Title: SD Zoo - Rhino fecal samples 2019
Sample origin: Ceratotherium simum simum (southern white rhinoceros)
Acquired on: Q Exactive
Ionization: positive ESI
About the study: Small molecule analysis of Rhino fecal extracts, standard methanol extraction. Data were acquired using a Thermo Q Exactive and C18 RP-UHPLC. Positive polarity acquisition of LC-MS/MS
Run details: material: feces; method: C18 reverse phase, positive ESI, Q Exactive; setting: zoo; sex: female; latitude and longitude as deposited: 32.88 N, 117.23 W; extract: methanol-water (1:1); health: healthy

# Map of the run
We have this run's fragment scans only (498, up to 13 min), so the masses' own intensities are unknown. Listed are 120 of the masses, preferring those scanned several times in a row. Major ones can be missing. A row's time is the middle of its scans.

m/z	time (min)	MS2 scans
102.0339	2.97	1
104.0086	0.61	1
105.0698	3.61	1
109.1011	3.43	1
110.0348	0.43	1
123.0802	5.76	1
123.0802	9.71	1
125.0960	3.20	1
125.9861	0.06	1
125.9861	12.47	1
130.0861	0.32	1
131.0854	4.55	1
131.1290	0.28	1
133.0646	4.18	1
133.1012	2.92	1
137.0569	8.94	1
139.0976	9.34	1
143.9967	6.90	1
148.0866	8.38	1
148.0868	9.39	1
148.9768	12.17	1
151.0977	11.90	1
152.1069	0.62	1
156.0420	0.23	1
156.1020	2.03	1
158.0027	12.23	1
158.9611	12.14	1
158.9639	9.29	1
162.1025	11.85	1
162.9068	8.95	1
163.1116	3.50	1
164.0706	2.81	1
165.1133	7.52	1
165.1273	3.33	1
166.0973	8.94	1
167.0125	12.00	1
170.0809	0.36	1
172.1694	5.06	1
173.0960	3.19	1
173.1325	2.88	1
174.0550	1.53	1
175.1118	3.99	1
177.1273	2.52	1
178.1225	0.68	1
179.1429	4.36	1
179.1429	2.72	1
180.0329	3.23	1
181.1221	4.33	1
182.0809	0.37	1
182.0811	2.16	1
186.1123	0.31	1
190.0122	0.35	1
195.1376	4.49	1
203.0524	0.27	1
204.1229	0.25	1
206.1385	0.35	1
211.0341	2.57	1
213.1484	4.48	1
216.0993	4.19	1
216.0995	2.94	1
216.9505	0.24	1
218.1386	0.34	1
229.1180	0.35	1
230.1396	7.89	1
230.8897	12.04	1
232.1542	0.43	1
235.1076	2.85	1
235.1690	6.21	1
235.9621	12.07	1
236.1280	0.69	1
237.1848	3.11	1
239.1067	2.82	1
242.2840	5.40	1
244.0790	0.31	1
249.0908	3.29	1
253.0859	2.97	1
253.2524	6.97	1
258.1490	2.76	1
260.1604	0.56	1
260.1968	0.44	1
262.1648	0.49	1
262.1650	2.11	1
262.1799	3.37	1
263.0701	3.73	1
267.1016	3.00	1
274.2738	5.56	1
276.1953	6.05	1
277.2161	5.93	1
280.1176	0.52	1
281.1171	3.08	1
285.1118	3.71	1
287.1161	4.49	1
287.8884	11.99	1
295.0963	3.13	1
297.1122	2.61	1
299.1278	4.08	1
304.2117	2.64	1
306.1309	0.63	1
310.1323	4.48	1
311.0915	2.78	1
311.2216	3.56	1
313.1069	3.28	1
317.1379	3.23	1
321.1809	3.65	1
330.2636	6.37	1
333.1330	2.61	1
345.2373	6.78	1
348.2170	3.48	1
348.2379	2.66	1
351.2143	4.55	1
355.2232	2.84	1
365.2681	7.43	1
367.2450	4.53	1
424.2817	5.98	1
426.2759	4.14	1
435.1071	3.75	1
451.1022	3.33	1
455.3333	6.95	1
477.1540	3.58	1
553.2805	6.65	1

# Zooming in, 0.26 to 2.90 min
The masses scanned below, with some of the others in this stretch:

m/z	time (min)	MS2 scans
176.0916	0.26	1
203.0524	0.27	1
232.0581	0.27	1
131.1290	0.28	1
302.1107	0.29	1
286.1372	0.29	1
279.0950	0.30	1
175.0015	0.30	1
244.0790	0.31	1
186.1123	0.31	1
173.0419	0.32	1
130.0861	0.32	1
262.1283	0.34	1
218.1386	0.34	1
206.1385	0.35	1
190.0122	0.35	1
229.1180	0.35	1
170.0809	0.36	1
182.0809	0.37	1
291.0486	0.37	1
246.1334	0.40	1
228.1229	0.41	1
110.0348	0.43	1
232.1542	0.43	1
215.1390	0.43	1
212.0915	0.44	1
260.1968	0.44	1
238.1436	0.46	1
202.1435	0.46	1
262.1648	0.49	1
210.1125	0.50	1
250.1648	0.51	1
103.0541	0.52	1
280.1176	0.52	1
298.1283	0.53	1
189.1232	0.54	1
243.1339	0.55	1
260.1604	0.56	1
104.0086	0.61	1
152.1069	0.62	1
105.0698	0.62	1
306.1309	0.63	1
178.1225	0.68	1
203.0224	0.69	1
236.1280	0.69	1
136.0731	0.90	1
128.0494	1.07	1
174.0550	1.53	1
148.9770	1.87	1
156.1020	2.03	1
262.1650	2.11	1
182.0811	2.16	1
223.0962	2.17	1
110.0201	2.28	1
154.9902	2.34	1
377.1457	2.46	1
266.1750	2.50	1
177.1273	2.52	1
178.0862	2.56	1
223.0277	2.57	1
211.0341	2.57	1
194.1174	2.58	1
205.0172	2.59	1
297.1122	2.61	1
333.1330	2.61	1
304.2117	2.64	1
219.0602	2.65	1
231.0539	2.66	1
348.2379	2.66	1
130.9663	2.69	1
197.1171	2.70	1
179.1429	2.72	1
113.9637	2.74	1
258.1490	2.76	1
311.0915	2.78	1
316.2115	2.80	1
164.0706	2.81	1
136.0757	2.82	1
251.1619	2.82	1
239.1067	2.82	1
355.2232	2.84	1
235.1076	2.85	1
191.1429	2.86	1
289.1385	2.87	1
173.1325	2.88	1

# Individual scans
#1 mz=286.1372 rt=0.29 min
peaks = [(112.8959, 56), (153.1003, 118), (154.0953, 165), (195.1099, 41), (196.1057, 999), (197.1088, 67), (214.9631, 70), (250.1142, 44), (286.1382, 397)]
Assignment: Ion C10H21N3NaO5+, likely [M+Na]+ of C10H21N3O5; structure open. Another ion of the same compound would help confirm this. Confidence 0.75.
Annotated peaks:
- 153.1003 C6H14N2NaO+
- 154.0953 C5H13N3NaO+
- 195.1099 C8H16N2NaO2+ (loss of C2H5NO3)
- 196.1057 C7H15N3NaO2+ (loss of C3H6O3)
- 286.1382 C10H21N3NaO5+ precursor

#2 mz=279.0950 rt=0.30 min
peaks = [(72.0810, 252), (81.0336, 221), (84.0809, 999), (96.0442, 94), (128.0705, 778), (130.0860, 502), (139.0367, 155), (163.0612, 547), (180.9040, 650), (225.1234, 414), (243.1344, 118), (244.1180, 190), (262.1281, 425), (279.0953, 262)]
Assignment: Ion C11H16N2NaO5+, likely [M+Na]+ of C11H16N2O5; structure open. Confidence 0.91. Likely class: Pyrimidine nucleosides. This scan alone may not settle the call.
Annotated peaks:
- 72.0810 C4H10N+
- 81.0336 C5H5O+
- 84.0809 C5H10N+
- 96.0442 C5H6NO+
- 128.0705 C6H10NO2+
- 130.0860 C6H12NO2+
- 139.0367 C5H8NaO3+
- 279.0953 C11H16N2NaO5+ precursor
Chance of each structure for C11H16N2O5 [M+Na]+:
- 21% edoxudine, CCc1cn(C2CC(O)C(CO)O2)c(=O)[nH]c1=O
- 10% 3-Methyl-thymidine, Cc1cn(C2CC(O)C(CO)O2)c(=O)n(C)c1=O
- 3% O=C1NC2OCCC2=CN1C1CC(O)C(CO)O1
- 3% CCc1cc(=O)[nH]c(=O)n1C1CC(O)C(CO)O1
- 63% none of these

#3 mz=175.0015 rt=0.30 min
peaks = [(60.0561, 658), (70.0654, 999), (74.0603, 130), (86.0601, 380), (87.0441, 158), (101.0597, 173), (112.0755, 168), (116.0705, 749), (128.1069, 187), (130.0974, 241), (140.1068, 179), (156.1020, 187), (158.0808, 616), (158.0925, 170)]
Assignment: Unknown.

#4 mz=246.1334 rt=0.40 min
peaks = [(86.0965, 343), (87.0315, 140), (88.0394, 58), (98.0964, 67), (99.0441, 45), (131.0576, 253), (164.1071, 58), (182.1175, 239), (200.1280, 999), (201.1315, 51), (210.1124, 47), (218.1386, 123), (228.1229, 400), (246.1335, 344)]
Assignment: The ion is C11H20NO5+. Confidence 1.00. Likely class: Carboxylic acids and derivatives.
Annotated peaks:
- 86.0965 C5H12N+
- 88.0394 C3H6NO2+
- 98.0964 C6H12N+
- 99.0441 C5H7O2+
- 164.1071 C10H14NO+
- 182.1175 C10H16NO2+ (loss of CH2O2 + H2O)
- 200.1280 C10H18NO3+ (loss of CH2O2)
- 210.1124 C11H16NO3+ (loss of 2 H2O)
- 218.1386 C10H20NO4+ (loss of CO)
- 228.1229 C11H18NO4+ (loss of H2O)
- 246.1335 C11H20NO5+ precursor

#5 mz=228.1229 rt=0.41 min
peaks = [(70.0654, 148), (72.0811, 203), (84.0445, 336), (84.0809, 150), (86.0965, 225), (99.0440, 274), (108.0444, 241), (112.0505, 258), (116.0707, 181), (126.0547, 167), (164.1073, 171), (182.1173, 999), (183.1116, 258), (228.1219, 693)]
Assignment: The ion is C11H18NO4+. Confidence 1.00.
Annotated peaks:
- 70.0654 C4H8N+
- 72.0811 C4H10N+
- 84.0445 C4H6NO+
- 84.0809 C5H10N+
- 86.0965 C5H12N+
- 99.0440 C5H7O2+
- 108.0444 C6H6NO+
- 116.0707 C5H10NO2+
- 126.0547 C6H8NO2+
- 164.1073 C10H14NO+ (loss of CH2O2 + H2O)
- 182.1173 C10H16NO2+ (loss of CH2O2)
- 228.1219 C11H18NO4+ precursor

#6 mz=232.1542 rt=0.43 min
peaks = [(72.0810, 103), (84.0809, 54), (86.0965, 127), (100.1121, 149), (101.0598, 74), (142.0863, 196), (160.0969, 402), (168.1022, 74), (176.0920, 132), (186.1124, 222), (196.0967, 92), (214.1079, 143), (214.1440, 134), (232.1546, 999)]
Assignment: The ion is C11H22NO4+. Confidence 0.99.
Annotated peaks:
- 72.0810 C4H10N+
- 84.0809 C5H10N+
- 86.0965 C5H12N+
- 100.1121 C6H14N+
- 101.0598 C5H9O2+
- 142.0863 C7H12NO2+ (loss of C4H10O2)
- 160.0969 C7H14NO3+ (loss of C4H8O)
- 168.1022 C9H14NO2+
- 176.0920 C7H14NO4+ (loss of C4H8)
- 186.1124 C9H16NO3+ (loss of C2H6O)
- 214.1440 C11H20NO3+ (loss of H2O)
- 232.1546 C11H22NO4+ precursor

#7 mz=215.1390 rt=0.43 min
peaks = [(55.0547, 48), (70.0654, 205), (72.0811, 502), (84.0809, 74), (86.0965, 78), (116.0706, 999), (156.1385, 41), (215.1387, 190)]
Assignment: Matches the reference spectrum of Valylproline. Formula C10H18N2O3, ion [M+H]+, structure CC(C)C(N)C(=O)N1CCCC1C(=O)O. Compound class: Carboxylic acids and derivatives.
Annotated peaks:
- 55.0547 C4H7+
- 70.0654 C4H8N+ pyrrolinium (proline/pyrrolidine immonium)
- 72.0811 C4H10N+ valine immonium
- 84.0809 C5H10N+
- 86.0965 C5H12N+
- 116.0706 C5H10NO2+ from *N1CCCC1C(=O)O
- 215.1387 C10H19N2O3+ precursor

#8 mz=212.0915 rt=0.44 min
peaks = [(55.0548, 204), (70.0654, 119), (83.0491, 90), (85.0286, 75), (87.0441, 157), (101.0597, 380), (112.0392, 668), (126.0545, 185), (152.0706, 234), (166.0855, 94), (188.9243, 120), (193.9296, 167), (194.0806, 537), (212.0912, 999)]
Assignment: Ion C10H14NO4+, likely [M+H]+ of C10H13NO4; structure open. Confidence 0.75.
Annotated peaks:
- 55.0548 C4H7+
- 70.0654 C4H8N+
- 83.0491 C5H7O+
- 85.0286 C4H5O2+
- 87.0441 C4H7O2+
- 101.0597 C5H9O2+
- 112.0392 C5H6NO2+
- 126.0545 C6H8NO2+ (loss of C4H6O2)
- 152.0706 C8H10NO2+ (loss of C2H4O2)
- 166.0855 C9H12NO2+ (loss of CH2O2)
- 194.0806 C10H12NO3+ (loss of H2O)
- 212.0912 C10H14NO4+ precursor

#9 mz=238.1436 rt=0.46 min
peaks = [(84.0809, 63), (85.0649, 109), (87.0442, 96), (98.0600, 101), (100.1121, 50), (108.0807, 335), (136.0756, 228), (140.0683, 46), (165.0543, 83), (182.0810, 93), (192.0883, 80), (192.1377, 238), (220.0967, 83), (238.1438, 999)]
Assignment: Ion C13H20NO3+, likely [M+H]+ of C13H19NO3; structure open. Confidence 0.84.
Annotated peaks:
- 84.0809 C5H10N+
- 85.0649 C5H9O+
- 87.0442 C4H7O2+
- 98.0600 C5H8NO+
- 100.1121 C6H14N+
- 108.0807 C7H10N+
- 136.0756 C8H10NO+
- 165.0543 C9H9O3+ (loss of C4H11N)
- 182.0810 C9H12NO3+ (loss of C4H8)
- 192.1377 C12H18NO+ (loss of CH2O2)
- 238.1438 C13H20NO3+ precursor

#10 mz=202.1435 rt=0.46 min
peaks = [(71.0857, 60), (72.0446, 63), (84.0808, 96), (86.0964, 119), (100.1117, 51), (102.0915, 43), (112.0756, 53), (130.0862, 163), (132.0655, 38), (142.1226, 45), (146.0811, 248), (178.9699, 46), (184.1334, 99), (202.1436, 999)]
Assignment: The ion is C10H20NO3+. Confidence 0.99.
Annotated peaks:
- 71.0857 C5H11+
- 72.0446 C3H6NO+
- 84.0808 C5H10N+
- 86.0964 C5H12N+
- 100.1117 C6H14N+
- 102.0915 C5H12NO+
- 112.0756 C6H10NO+ (loss of C4H10O2)
- 130.0862 C6H12NO2+ (loss of C4H8O)
- 132.0655 C5H10NO3+ (loss of C5H10)
- 142.1226 C8H16NO+ (loss of C2H4O2)
- 146.0811 C6H12NO3+ (loss of C4H8)
- 184.1334 C10H18NO2+ (loss of H2O)
- 202.1436 C10H20NO3+ precursor

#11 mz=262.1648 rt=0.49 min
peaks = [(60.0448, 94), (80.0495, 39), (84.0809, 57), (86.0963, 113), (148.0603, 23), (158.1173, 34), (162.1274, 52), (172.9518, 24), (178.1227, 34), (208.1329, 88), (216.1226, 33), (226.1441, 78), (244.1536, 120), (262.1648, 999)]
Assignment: Ion C12H24NO5+, likely [M+H]+ of C12H23NO5; structure open. Confidence 0.94.
Annotated peaks:
- 60.0448 C2H6NO+
- 80.0495 C5H6N+
- 84.0809 C5H10N+
- 86.0963 C5H12N+
- 148.0603 C5H10NO4+
- 158.1173 C8H16NO2+
- 162.1274 C11H16N+
- 178.1227 C11H16NO+
- 208.1329 C12H18NO2+ (loss of 3 H2O)
- 216.1226 C10H18NO4+ (loss of C2H6O)
- 226.1441 C12H20NO3+ (loss of 2 H2O)
- 244.1536 C12H22NO4+ (loss of H2O)
- 262.1648 C12H24NO5+ precursor

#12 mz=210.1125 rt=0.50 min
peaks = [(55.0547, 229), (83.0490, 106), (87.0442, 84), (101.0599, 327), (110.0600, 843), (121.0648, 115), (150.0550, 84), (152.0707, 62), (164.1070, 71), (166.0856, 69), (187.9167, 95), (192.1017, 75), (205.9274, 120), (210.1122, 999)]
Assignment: The ion is C11H16NO3+. Confidence 0.99.
Annotated peaks:
- 55.0547 C4H7+
- 83.0490 C5H7O+
- 87.0442 C4H7O2+
- 101.0599 C5H9O2+
- 110.0600 C6H8NO+
- 121.0648 C8H9O+ (loss of C3H7NO2)
- 150.0550 C8H8NO2+ (loss of C3H8O)
- 152.0707 C8H10NO2+ (loss of C3H6O)
- 164.1070 C10H14NO+ (loss of CH2O2)
- 166.0856 C9H12NO2+ (loss of C2H4O)
- 192.1017 C11H14NO2+ (loss of H2O)
- 210.1122 C11H16NO3+ precursor
Chance of each structure for C11H15NO3 [M+H]+:
- 6% 5-(4-methyl-2-oxo-1-pyridinyl)pentanoic acid, Cc1ccn(CCCCC(=O)O)c(=O)c1
- 4% 5-(3-methyl-2-oxo-1-pyridinyl)pentanoic acid, Cc1cccn(CCCCC(=O)O)c1=O
- 90% none of these

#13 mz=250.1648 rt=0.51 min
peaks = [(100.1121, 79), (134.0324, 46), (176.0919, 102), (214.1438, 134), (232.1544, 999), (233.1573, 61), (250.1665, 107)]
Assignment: Ion C11H24NO5+, likely [M+H]+ of C11H23NO5; structure open. Confidence 0.97. Likely class: Organooxygen compounds.
Annotated peaks:
- 100.1121 C6H14N+
- 176.0919 C7H14NO4+ (loss of C4H10O)
- 214.1438 C11H20NO3+ (loss of 2 H2O)
- 232.1544 C11H22NO4+ (loss of H2O)
- 250.1665 C11H24NO5+ precursor
Chance of each structure for C11H23NO5 [M+H]+:
- 9% 3,4,5,6-tetrahydroxy-2-(pentylamino)hexanal, CCCCCNC(C=O)C(O)C(O)C(O)CO
- 4% CC(C)CCNCC1OC(O)(CO)C(O)C1O
- 3% CC(C)CCNC(C=O)C(O)C(O)C(O)CO (in silico)
- 84% none of these

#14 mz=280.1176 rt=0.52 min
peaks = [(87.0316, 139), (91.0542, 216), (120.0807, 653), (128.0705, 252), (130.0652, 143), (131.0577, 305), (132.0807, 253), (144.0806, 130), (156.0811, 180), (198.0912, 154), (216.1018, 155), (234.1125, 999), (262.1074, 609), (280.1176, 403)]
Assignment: The ion is C14H18NO5+. Confidence 0.99. Likely class: Carboxylic acids and derivatives.
Annotated peaks:
- 91.0542 C7H7+
- 120.0807 C8H10N+
- 128.0705 C6H10NO2+
- 130.0652 C9H8N+
- 132.0807 C9H10N+
- 144.0806 C10H10N+
- 156.0811 C11H10N+
- 198.0912 C13H12NO+
- 216.1018 C13H14NO2+ (loss of CH2O2 + H2O)
- 234.1125 C13H16NO3+ (loss of CH2O2)
- 262.1074 C14H16NO4+ (loss of H2O)
- 280.1176 C14H18NO5+ precursor

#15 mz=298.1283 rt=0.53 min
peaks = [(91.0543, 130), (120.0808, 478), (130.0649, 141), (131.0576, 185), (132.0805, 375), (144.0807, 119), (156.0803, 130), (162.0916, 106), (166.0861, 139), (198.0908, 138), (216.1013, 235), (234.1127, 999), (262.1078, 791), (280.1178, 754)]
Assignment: Level 3: related to the [M+H]+ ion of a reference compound, O=CC(NC(Cc1ccccc1)C(=O)O)C(O)C(O)C(O)CO, with -CH2O (-30.0106 Da). Formula C14H19NO6, [M+H]+. The formula is firmer than the structure.
Annotated peaks:
- 91.0543 C7H7+
- 120.0808 C8H10N+
- 130.0649 C9H8N+
- 132.0805 C9H10N+
- 144.0807 C10H10N+
- 156.0803 C11H10N+
- 162.0916 C10H12NO+
- 166.0861 C9H12NO2+
- 198.0908 C13H12NO+
- 216.1013 C13H14NO2+
- 234.1127 C13H16NO3+ (loss of CH2O2 + H2O)
- 262.1078 C14H16NO4+ (loss of 2 H2O)
- 280.1178 C14H18NO5+ (loss of H2O)

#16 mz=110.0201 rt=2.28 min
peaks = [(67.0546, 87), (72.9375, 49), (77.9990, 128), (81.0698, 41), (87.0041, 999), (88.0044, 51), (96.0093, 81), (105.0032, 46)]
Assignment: Likely inorganic or metal-containing ion. This scan alone may not settle the call. Confidence 0.90.

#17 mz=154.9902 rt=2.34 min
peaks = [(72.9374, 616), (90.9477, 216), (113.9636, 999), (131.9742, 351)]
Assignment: Likely inorganic or metal-containing ion. Confidence 0.80.

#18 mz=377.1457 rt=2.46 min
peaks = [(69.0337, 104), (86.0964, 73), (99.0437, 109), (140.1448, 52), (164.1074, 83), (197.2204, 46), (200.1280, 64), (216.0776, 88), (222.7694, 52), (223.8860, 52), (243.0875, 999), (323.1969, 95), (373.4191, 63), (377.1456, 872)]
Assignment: Likely Riboflavin, Cc1cc2nc3c(=O)[nH]c(=O)nc-3n(CC(O)C(O)C(O)CO)c2cc1C (C17H20N4O6, [M+H]+). Confidence 0.85. Likely class: Pteridines and derivatives.
Annotated peaks:
- 69.0337 C4H5O+
- 86.0964 C5H12N+
- 99.0437 C5H7O2+
- 164.1074 C10H14NO+
- 216.0776 C11H10N3O2+
- 243.0875 C12H11N4O2+ from *n1c2nc(=O)[nH]c(=O)c-2nc2cc(C)c(C)cc21
- 377.1456 C17H21N4O6+ precursor
Chance of each structure for C17H20N4O6 [M+H]+:
- 85% Riboflavin, Cc1cc2nc3c(=O)[nH]c(=O)nc-3n(CC(O)C(O)C(O)CO)c2cc1C
- 15% none of these

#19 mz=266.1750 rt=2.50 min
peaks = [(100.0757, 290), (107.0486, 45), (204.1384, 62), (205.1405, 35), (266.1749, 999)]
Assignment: Ion C15H24NO3+, likely [M+H]+ of C15H23NO3; structure open. Confidence 0.89.
Annotated peaks:
- 100.0757 C5H10NO+
- 107.0486 C7H7O+
- 204.1384 C13H18NO+ (loss of C2H6O2)
- 266.1749 C15H24NO3+ precursor

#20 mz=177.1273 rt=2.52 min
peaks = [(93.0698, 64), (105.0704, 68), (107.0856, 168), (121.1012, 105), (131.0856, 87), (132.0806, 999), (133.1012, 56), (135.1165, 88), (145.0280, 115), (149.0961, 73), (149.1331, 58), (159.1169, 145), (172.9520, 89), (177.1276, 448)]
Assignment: The ion is C12H17O+. This scan alone may not settle the call. Some main peaks are unassigned, so the spectrum may be mixed.

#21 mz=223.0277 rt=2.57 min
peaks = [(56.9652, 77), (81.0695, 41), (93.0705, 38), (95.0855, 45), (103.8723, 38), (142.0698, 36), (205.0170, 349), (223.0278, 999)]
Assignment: Neutral losses: H2O to 205.0170. Low-mass fragments fit 81.0695 C6H9+.

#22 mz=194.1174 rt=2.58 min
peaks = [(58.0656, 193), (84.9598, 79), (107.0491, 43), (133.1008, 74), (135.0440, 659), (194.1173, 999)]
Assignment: [M]+ of C11H16NO2; best candidate, uncertain: (4-carboxyphenyl)methyl-trimethylazanium, C[N+](C)(C)Cc1ccc(C(=O)O)cc1. Confidence 0.56.
Annotated peaks:
- 58.0656 C3H8N+
- 107.0491 C7H7O+ (loss of C4H9NO)
- 133.1008 C10H13+ (loss of CH3NO2)
- 135.0440 C8H7O2+ (loss of C3H9N)
- 194.1173 C11H16NO2+ precursor
Chance of each structure for C11H16NO2 [M]+:
- 56% (4-carboxyphenyl)methyl-trimethylazanium, C[N+](C)(C)Cc1ccc(C(=O)O)cc1
- 6% (3-carboxyphenyl)methyl-trimethylazanium, C[N+](C)(C)Cc1cccc(C(=O)O)c1
- 38% none of these

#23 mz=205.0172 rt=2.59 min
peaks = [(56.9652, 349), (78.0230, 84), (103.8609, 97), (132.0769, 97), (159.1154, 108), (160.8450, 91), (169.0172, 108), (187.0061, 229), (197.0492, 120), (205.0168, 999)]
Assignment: Reads as calcium adduct ion (CaC9H9O3+). Confidence 0.87.

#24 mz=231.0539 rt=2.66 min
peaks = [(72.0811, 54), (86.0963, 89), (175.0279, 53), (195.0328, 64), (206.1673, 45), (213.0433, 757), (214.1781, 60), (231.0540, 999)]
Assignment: Likely metal adduct ion. Confidence 0.95.

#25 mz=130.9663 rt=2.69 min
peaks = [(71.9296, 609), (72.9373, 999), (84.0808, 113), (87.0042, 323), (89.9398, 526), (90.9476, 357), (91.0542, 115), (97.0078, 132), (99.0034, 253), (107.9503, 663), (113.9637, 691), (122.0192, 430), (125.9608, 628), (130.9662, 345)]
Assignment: Reads as iron adduct ion (FeC2H5NO2+). Confidence 0.97.

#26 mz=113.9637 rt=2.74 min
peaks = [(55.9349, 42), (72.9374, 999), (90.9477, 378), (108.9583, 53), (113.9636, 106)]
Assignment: Reads as iron adduct ion (FeC2H4NO+). Confidence 0.97.

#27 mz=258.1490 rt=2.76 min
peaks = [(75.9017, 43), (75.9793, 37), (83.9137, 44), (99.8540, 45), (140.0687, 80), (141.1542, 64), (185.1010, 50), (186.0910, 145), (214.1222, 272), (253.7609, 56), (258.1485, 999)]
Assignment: Ion formula probably C16H20NO2+. This scan alone may not settle the call.

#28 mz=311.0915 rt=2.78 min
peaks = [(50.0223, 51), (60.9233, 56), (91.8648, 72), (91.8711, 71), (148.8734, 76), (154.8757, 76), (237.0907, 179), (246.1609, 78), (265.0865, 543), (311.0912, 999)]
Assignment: Ion formula probably C18H15O5+. Confidence 0.88.
Annotated peaks:
- 237.0907 C16H13O2+ (loss of C2H2O3)
- 265.0865 C17H13O3+ (loss of CH2O2)
- 311.0912 C18H15O5+ precursor

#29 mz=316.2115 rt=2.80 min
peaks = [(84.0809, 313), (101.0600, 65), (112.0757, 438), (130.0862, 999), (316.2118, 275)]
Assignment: Ion C16H30NO5+, likely [M+H]+ of C16H29NO5; structure open. Confidence 0.73.
Annotated peaks:
- 84.0809 C5H10N+
- 101.0600 C5H9O2+
- 112.0757 C6H10NO+
- 130.0862 C6H12NO2+
- 316.2118 C16H30NO5+ precursor

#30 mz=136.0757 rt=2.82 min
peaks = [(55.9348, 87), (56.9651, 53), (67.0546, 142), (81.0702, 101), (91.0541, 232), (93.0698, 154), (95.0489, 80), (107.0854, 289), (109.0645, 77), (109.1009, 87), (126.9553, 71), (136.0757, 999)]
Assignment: The ion is C8H10NO+. Confidence 1.00.
Annotated peaks:
- 67.0546 C5H7+ (loss of C3H3NO)
- 81.0702 C6H9+ (loss of C2HNO)
- 91.0541 C7H7+ (loss of CH3NO)
- 93.0698 C7H9+ (loss of HNCO)
- 95.0489 C6H7O+ (loss of C2H3N)
- 109.0645 C7H9O+ (loss of HCN)
- 136.0757 C8H10NO+ precursor

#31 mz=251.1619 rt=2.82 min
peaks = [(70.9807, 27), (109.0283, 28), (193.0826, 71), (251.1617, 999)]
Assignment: Ion formula probably C13H24NaO3+. Confidence 0.52.
Annotated peaks:
- 193.0826 C9H14NaO3+ (loss of C4H10)
- 251.1617 C13H24NaO3+ precursor
Chance of each structure for C13H24O3 [M+Na]+:
- 12% menthyl lactate, CC1CCC(C(C)C)C(OC(=O)C(C)O)C1
- 88% none of these

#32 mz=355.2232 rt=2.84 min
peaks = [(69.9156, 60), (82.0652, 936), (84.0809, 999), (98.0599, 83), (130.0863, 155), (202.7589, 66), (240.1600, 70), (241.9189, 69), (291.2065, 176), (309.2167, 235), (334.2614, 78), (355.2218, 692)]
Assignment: Tentative formulas, best first: C18H31N2O5+ 0.60. If right, neutral C18H30N2O5, [M+H]+. Assuming C18H31N2O5+: assigned ions: 309.2167 C17H29N2O3+, 291.2065 C17H27N2O2+, 240.1600 C13H22NO3+, 130.0863 C6H12NO2+, 98.0599 C5H8NO+, 84.0809 C5H10N+, 82.0652 C5H8N+. Neutral losses: CH2O2 + H2O to 291.2065.

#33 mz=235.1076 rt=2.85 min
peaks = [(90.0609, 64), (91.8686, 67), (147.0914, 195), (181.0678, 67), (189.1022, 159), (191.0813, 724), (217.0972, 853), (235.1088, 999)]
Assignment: [M+H]+ of C12H14N2O3; best candidate, uncertain: 4-(2-hydroxyethyl)-6,7-dimethyl-1H-quinoxaline-2,3-dione, Cc1cc2[nH]c(=O)c(=O)n(CCO)c2cc1C. Confidence 0.55.
Annotated peaks:
- 147.0914 C9H11N2+ (loss of C3H4O3)
- 189.1022 C11H13N2O+ (loss of CH2O2)
- 191.0813 C10H11N2O2+ (loss of C2H4O)
- 217.0972 C12H13N2O2+ (loss of H2O)
- 235.1088 C12H15N2O3+ precursor
Chance of each structure for C12H14N2O3 [M+H]+:
- 55% 4-(2-hydroxyethyl)-6,7-dimethyl-1H-quinoxaline-2,3-dione, Cc1cc2[nH]c(=O)c(=O)n(CCO)c2cc1C
- 45% none of these

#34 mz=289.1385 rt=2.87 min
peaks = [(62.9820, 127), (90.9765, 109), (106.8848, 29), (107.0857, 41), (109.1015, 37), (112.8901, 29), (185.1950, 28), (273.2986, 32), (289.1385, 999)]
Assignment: Low-mass fragments fit 109.1015 C8H13+, 107.0857 C8H11+.

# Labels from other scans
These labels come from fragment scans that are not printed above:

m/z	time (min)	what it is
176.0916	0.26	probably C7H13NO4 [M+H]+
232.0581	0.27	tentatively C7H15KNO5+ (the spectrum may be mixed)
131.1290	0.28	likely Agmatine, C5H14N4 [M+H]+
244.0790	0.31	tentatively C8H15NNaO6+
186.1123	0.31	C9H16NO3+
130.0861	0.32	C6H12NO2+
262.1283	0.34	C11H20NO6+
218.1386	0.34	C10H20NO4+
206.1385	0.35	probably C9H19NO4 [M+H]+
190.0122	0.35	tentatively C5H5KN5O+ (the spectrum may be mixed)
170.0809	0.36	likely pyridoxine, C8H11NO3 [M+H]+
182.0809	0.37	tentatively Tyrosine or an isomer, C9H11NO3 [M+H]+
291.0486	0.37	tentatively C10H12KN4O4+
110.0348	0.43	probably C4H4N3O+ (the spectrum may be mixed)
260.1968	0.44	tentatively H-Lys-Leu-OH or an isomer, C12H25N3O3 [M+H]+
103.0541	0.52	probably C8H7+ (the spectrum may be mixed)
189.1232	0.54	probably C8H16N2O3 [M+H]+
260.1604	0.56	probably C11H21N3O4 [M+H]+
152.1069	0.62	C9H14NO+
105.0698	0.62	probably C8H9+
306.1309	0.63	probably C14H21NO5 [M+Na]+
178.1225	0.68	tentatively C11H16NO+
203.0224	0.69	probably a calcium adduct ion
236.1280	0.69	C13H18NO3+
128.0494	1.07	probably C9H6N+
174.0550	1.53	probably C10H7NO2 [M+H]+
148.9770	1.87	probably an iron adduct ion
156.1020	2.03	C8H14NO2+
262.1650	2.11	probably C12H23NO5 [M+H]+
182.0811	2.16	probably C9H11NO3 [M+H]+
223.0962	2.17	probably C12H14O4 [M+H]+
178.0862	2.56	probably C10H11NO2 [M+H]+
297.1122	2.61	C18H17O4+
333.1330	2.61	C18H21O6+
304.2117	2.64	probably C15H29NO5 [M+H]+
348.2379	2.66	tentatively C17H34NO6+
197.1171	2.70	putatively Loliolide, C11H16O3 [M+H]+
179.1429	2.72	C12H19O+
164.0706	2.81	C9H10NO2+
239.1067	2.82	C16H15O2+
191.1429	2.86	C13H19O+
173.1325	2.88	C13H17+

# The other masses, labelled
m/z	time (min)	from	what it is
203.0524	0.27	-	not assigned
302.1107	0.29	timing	probably [M+K]+ of the molecule that gives 286.1372 (C10H21N3O5)
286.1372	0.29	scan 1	probably C10H21N3O5 [M+Na]+
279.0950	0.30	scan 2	probably C11H16N2O5 [M+Na]+
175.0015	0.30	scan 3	not assigned
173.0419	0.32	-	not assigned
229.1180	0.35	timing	probably [M+NH4]+ of the molecule that gives 212.0915 (C10H13NO4)
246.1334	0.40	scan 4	C11H20NO5+
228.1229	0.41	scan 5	C11H18NO4+
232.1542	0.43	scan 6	C11H22NO4+
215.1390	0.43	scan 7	putatively Valylproline, C10H18N2O3 [M+H]+
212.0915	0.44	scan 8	probably C10H13NO4 [M+H]+
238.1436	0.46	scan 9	probably C13H19NO3 [M+H]+
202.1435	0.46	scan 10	C10H20NO3+
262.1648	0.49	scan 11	probably C12H23NO5 [M+H]+
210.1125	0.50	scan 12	C11H16NO3+
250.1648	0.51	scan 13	probably C11H23NO5 [M+H]+
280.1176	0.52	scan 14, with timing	probably [M+H-H2O]+ of the molecule that gives 298.1283 (C14H19NO6)
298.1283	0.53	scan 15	probably C14H19NO6 [M+H]+
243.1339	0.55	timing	probably [M+H-NH3]+ of the molecule that gives 260.1604 (C11H21N3O4)
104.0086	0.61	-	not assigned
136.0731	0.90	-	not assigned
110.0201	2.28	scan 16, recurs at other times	probably an inorganic or metal-containing ion (perhaps background, or a peak's tail)
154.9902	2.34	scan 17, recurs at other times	probably an inorganic or metal-containing ion (perhaps background, or a peak's tail)
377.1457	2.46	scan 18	likely Riboflavin, C17H20N4O6 [M+H]+
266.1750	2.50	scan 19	probably C15H23NO3 [M+H]+
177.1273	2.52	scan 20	probably C12H17O+ (the spectrum may be mixed)
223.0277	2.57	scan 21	not assigned
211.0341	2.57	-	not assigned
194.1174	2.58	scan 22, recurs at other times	tentatively (4-carboxyphenyl)methyl-trimethylazanium, C11H16NO2 [M]+, usually a lab contaminant (perhaps background, or a peak's tail)
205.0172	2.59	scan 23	probably a calcium adduct ion
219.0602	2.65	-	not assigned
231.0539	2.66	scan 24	probably a metal adduct ion
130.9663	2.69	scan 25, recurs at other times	probably an iron adduct ion (perhaps background, or a peak's tail)
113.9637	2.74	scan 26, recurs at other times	probably an iron adduct ion (perhaps background, or a peak's tail)
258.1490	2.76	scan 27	tentatively C16H20NO2+
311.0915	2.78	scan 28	tentatively C18H15O5+
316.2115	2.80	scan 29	probably C16H29NO5 [M+H]+
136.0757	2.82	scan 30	C8H10NO+
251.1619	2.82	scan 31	tentatively C13H24NaO3+
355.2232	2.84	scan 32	not assigned
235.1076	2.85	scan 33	tentatively 4-(2-hydroxyethyl)-6,7-dimethyl-1H-quinoxaline-2,3-dione, C12H14N2O3 [M+H]+
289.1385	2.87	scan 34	not assigned

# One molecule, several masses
- At 0.29 min, 2 masses probably come from one molecule, C10H21N3O5: 286.1372 [M+Na]+ and 302.1107 [M+K]+.
- At 0.44 min, 2 masses probably come from one molecule, C10H13NO4: 212.0915 [M+H]+ and 229.1180 [M+NH4]+.
- At 0.53 min, 2 masses probably come from one molecule, C14H19NO6: 298.1283 [M+H]+ and 280.1176 [M+H-H2O]+.
- At 0.56 min, 2 masses probably come from one molecule, C11H21N3O4: 260.1604 [M+H]+ and 243.1339 [M+H-NH3]+.